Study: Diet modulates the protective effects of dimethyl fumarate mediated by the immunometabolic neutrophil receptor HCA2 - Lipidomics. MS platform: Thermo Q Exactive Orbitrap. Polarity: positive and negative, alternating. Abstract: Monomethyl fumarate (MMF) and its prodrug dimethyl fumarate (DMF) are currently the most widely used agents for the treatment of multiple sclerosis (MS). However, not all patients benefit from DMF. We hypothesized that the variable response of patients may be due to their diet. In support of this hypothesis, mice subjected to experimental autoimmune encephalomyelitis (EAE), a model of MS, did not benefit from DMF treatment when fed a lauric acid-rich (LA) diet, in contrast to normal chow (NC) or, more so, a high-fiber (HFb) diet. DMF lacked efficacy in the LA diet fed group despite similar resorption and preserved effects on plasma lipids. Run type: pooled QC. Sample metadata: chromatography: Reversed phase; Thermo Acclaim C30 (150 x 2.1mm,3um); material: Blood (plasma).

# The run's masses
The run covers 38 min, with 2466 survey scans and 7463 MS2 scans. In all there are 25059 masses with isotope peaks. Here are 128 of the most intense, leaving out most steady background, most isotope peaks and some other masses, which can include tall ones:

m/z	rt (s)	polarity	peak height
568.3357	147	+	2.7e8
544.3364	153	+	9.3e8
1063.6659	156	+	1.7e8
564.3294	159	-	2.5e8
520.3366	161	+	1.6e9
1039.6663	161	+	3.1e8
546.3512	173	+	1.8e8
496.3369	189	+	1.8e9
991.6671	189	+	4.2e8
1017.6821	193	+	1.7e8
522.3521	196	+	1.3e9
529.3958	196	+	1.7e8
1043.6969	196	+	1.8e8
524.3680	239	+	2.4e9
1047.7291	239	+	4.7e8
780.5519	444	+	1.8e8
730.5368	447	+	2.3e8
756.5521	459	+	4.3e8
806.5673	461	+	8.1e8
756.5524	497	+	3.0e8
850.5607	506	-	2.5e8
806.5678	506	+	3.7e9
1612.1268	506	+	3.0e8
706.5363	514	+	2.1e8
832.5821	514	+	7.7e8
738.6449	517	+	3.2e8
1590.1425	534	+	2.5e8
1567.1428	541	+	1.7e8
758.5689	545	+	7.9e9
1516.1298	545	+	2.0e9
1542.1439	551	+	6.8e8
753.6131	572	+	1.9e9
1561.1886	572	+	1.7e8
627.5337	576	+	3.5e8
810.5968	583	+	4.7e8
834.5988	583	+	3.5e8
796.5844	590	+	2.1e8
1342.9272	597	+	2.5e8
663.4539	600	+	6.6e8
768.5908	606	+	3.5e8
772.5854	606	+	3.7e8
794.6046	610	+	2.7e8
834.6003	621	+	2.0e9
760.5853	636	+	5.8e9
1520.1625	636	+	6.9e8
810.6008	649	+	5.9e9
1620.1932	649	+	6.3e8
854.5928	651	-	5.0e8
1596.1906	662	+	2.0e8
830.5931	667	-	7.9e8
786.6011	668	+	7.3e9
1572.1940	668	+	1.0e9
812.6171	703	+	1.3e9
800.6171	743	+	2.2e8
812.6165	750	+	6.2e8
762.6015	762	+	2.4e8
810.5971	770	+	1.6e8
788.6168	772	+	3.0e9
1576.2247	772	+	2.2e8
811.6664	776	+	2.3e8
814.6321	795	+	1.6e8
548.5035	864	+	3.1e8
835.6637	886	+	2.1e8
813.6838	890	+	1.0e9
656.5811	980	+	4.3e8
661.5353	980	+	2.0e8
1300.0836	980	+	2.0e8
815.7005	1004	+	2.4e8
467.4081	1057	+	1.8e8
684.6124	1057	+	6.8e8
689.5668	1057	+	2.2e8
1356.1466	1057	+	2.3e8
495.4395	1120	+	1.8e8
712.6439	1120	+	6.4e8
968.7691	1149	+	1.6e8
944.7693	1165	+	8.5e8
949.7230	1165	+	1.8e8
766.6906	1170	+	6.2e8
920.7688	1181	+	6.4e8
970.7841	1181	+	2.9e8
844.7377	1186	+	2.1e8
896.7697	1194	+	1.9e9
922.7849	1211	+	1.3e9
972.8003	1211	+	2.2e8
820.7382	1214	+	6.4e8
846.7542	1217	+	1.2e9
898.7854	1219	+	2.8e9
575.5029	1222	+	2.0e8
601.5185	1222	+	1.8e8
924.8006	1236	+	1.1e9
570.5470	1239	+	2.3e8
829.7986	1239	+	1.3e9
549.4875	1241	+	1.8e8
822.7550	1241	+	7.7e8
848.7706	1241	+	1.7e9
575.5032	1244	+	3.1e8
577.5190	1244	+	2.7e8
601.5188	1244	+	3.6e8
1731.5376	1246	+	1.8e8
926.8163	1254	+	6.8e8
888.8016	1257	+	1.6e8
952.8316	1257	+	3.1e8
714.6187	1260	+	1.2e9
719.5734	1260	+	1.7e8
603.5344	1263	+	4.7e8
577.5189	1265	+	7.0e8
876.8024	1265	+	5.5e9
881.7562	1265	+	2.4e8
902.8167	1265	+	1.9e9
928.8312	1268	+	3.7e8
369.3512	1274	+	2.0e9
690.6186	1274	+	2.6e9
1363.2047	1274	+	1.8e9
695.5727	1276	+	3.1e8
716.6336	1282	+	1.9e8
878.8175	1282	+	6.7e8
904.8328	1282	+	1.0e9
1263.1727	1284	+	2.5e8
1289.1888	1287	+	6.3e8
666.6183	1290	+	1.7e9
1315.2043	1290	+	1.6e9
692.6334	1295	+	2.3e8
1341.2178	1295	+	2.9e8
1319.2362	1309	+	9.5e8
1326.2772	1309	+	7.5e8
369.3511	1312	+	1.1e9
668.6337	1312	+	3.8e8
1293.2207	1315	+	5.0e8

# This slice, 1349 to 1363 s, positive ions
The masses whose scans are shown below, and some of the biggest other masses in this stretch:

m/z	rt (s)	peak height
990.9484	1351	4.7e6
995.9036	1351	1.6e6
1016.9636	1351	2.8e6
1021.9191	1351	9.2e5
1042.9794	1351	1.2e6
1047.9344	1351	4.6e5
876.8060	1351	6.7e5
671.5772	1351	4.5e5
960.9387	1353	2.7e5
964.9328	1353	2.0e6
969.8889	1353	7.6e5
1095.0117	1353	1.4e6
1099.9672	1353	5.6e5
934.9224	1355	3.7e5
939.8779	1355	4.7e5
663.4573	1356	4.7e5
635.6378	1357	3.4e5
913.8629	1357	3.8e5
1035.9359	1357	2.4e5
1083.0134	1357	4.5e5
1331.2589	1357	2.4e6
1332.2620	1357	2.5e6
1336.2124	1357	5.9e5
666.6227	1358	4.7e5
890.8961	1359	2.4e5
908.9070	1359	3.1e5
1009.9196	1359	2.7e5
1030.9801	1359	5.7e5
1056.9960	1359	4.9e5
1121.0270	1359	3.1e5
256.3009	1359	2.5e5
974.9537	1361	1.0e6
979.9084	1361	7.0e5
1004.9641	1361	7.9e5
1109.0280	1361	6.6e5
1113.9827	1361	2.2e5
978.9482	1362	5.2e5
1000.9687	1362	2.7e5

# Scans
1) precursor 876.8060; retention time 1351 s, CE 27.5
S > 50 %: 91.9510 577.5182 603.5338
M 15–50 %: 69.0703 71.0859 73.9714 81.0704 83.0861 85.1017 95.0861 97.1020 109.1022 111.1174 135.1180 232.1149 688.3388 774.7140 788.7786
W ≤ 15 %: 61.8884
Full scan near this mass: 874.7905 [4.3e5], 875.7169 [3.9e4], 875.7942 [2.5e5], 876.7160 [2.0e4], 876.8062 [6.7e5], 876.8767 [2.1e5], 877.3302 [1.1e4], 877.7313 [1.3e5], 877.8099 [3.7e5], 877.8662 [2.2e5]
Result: Ion formula C55H106NO6+; adduct and structure open. Confidence 0.98. Class: Glycerolipids.
Annotated peaks: m/z 774.7140 C53H92NO2+; m/z 603.5338 C39H71O4+; m/z 577.5182 C37H69O4+; m/z 135.1180 C10H15+; m/z 111.1174 C8H15+; m/z 109.1022 C8H13+; m/z 97.1020 C7H13+; m/z 95.0861 C7H11+; m/z 85.1017 C6H13+; m/z 83.0861 C6H11+; m/z 81.0704 C6H9+; m/z 71.0859 C5H11+; m/z 69.0703 C5H9+

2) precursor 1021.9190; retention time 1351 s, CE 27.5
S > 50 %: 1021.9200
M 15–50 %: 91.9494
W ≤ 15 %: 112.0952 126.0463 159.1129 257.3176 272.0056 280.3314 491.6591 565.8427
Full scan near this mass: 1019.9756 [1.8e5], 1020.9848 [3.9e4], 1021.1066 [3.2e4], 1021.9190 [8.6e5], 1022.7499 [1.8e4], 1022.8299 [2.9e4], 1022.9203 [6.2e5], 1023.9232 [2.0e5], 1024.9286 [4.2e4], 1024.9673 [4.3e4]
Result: Ion formula probably C65H122NaO6+. Another ion of the same compound would help confirm this.

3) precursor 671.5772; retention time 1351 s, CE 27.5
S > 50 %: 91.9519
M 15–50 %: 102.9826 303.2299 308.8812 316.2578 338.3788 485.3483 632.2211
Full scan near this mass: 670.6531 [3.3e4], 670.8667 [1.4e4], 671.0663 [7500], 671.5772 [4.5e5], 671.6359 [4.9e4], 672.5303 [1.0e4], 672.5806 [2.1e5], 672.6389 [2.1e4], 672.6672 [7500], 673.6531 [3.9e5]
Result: Ion formula probably C47H75O2+. This scan alone may not settle the call. Some main peaks are unassigned, so the spectrum may be mixed.

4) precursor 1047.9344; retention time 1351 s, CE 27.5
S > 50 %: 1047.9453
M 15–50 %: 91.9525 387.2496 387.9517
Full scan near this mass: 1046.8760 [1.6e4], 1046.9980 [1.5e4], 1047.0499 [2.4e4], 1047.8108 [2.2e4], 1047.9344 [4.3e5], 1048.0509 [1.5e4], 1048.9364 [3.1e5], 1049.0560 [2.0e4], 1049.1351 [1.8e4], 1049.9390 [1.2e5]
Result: Ion formula probably C67H124NaO6+. Another ion of the same compound would help confirm this.

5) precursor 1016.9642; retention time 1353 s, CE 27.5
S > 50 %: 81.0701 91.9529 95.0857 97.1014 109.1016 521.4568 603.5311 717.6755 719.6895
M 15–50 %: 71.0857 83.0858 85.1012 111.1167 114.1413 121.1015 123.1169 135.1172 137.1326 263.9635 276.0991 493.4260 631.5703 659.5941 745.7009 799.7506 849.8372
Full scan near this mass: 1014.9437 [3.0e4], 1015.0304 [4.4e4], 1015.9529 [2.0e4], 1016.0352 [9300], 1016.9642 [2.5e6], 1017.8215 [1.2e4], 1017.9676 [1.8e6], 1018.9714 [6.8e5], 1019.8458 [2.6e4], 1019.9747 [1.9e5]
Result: Ion formula C65H126NO6+; adduct and structure open. Confidence 0.95. Class: Glycerolipids.
Annotated peaks: m/z 799.7506 C53H99O4+; m/z 745.7009 C48H91NO4+•; m/z 719.6895 C47H91O4+; m/z 717.6755 C47H89O4+; m/z 631.5703 C41H75O4+; m/z 493.4260 C31H57O4+; m/z 137.1326 C10H17+; m/z 135.1172 C10H15+; m/z 123.1169 C9H15+; m/z 121.1015 C9H13+; m/z 111.1167 C8H15+; m/z 109.1016 C8H13+; m/z 97.1014 C7H13+; m/z 95.0857 C7H11+; m/z 85.1012 C6H13+; m/z 83.0858 C6H11+; m/z 81.0701 C6H9+; m/z 71.0857 C5H11+

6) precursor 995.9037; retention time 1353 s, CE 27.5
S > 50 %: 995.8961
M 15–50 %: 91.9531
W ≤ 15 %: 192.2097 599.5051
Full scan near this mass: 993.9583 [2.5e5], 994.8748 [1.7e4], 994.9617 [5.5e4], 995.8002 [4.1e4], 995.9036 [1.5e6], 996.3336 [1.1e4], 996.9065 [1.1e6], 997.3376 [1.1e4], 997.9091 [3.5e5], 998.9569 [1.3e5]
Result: Ion formula probably C63H120NaO6+. Another ion of the same compound would help confirm this.

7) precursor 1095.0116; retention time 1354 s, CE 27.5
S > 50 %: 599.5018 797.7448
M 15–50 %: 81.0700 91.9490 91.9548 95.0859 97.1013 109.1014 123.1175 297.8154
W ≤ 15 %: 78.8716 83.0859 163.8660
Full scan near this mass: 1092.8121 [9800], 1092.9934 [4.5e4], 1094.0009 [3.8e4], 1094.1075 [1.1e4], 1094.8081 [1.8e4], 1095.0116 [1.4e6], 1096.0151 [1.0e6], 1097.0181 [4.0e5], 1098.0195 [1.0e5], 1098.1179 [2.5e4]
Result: Ion formula probably C71H132NO6+.
Annotated peaks: m/z 797.7448 C53H97O4+; m/z 123.1175 C9H15+; m/z 109.1014 C8H13+; m/z 97.1013 C7H13+; m/z 95.0859 C7H11+; m/z 83.0859 C6H11+; m/z 81.0700 C6H9+

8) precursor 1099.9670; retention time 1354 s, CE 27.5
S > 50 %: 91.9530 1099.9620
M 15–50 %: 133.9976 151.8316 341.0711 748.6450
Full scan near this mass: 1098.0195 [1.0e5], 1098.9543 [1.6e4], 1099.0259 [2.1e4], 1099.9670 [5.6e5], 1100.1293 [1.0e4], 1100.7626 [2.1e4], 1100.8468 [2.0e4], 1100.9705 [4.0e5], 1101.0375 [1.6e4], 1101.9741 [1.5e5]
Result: Ion formula C71H128NaO6+; adduct and structure open. Another ion of the same compound would help confirm this. Some main peaks are unassigned, so the spectrum may be mixed.

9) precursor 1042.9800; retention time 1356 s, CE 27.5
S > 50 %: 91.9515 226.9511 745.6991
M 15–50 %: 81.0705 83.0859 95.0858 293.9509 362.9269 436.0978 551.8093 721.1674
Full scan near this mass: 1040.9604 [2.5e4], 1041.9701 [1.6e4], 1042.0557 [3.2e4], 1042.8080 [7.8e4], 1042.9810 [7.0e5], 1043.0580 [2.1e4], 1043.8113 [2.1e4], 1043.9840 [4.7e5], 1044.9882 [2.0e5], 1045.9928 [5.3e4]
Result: Ion formula probably C67H128NO6+. This scan alone may not settle the call. Some main peaks are unassigned, so the spectrum may be mixed.

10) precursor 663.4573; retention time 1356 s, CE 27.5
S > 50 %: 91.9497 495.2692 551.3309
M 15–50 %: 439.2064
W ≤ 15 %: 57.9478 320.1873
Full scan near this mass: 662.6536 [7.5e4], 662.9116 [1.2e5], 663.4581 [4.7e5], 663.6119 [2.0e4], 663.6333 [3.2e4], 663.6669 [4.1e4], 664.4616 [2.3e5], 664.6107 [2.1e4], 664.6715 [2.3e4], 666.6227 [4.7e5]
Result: [M+H]+ of C42H63O4P; probably Tris(2,4-di-tert-butylphenyl)phosphate, CC(C)(C)c1ccc(OP(=O)(Oc2ccc(C(C)(C)C)cc2C(C)(C)C)Oc2ccc(C(C)(C)C)cc2C(C)(C)C)c(C(C)(C)C)c1 or a near isomer. Confidence 0.87.
Candidates for C42H63O4P [M+H]+, with the chance of each: Tris(2,4-di-tert-butylphenyl)phosphate, CC(C)(C)c1ccc(OP(=O)(Oc2ccc(C(C)(C)C)cc2C(C)(C)C)Oc2ccc(C(C)(C)C)cc2C(C)(C)C)c(C(C)(C)C)c1, p=0.38; tris(3,5-ditert-butylphenyl) phosphate, CC(C)(C)c1cc(OP(=O)(Oc2cc(C(C)(C)C)cc(C(C)(C)C)c2)Oc2cc(C(C)(C)C)cc(C(C)(C)C)c2)cc(C(C)(C)C)c1, p=0.04; not listed, p=0.58
Annotated peaks: m/z 551.3309 C34H48O4P+; m/z 495.2692 C30H40O4P+; m/z 439.2064 C26H32O4P+

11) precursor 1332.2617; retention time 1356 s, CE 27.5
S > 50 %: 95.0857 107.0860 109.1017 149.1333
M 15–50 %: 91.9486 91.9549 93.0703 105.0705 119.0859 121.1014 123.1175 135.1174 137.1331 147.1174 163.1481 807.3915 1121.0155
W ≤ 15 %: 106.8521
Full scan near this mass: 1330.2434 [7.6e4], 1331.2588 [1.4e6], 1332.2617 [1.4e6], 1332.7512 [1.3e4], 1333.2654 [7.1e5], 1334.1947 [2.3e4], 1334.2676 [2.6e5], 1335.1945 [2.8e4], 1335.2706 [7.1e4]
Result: Low-mass fragments fit 149.1333 C11H17+, 147.1174 C11H15+, 137.1331 C10H17+, 135.1174 C10H15+, 123.1175 C9H15+, 121.1014 C9H13+, 119.0859 C9H11+, 109.1017 C8H13+, 107.0860 C8H11+, 105.0705 C8H9+, 95.0857 C7H11+, 93.0703 C7H9+.

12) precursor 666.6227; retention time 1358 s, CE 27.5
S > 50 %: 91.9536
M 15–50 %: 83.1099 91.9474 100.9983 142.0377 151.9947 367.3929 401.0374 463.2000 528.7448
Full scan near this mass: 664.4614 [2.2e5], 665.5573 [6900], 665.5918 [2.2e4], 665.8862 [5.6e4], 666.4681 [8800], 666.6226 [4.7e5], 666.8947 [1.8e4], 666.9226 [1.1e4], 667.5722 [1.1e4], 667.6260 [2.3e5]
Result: Ion formula probably C45H80NO2+. This scan alone may not settle the call. Some main peaks are unassigned, so the spectrum may be mixed.

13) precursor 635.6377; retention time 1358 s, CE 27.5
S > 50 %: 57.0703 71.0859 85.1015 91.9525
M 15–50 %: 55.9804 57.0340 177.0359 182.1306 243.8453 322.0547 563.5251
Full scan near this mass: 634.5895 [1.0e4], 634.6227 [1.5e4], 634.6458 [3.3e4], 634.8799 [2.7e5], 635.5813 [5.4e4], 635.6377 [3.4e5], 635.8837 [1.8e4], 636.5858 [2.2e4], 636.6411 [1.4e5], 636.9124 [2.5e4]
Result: Tentative formulas, best first: C42H83O3+ 0.22. Low-mass fragments fit 85.1015 C6H13+, 71.0859 C5H11+, 57.0703 C4H9+, 57.0340 C3H5O+.

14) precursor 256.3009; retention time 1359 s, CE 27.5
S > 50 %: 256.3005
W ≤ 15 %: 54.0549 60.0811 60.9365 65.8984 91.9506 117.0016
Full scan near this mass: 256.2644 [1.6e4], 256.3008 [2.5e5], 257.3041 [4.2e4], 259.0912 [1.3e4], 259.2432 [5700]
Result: Ion formula probably C17H38N+. This scan alone may not settle the call.

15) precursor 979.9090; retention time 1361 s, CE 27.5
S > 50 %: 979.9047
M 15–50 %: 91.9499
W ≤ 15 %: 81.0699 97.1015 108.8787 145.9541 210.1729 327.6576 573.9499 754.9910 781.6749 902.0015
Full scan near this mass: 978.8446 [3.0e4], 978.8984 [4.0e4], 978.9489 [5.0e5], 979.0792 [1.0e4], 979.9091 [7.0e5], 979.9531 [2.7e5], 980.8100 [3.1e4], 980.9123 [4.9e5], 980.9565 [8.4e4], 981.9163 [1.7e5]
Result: Low-mass fragments fit 97.1015 C7H13+, 81.0699 C6H9+.

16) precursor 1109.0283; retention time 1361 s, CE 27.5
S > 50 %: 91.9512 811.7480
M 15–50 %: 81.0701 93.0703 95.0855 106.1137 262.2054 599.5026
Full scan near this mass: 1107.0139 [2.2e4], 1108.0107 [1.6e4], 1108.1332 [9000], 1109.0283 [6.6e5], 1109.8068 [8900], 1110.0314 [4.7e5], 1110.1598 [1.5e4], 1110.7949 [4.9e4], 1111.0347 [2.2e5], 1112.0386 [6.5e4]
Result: Low-mass fragments fit 95.0855 C7H11+, 93.0703 C7H9+, 81.0701 C6H9+.

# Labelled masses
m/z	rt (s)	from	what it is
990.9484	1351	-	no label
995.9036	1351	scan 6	tentatively C63H120NaO6+
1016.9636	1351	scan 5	C65H126NO6+
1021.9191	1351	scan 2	tentatively C65H122NaO6+
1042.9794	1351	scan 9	tentatively C67H128NO6+ (the spectrum may be mixed)
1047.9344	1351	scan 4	tentatively C67H124NaO6+
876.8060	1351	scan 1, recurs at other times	C55H106NO6+ (perhaps background, or a peak's tail)
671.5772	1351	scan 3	tentatively C47H75O2+ (the spectrum may be mixed)
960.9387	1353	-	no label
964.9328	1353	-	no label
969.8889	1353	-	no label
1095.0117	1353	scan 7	tentatively C71H132NO6+
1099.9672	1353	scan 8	probably C71H128NaO6+ (the spectrum may be mixed)
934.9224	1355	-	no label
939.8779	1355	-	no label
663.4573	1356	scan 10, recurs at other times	likely Tris(2,4-di-tert-butylphenyl)phosphate or an isomer, C42H63O4P [M+H]+, usually a lab contaminant (perhaps background, or a peak's tail)
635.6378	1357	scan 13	no label
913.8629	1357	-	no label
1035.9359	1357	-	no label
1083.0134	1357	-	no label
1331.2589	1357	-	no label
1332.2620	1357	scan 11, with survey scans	probably an isotope peak of 1331.2589
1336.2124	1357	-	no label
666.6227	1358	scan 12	tentatively C45H80NO2+ (the spectrum may be mixed)
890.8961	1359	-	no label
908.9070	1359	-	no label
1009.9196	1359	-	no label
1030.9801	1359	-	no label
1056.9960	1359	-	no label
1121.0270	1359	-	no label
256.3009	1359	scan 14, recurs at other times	tentatively C17H38N+ (perhaps background, or a peak's tail)
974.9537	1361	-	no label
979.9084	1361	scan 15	no label
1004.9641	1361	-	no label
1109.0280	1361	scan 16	no label
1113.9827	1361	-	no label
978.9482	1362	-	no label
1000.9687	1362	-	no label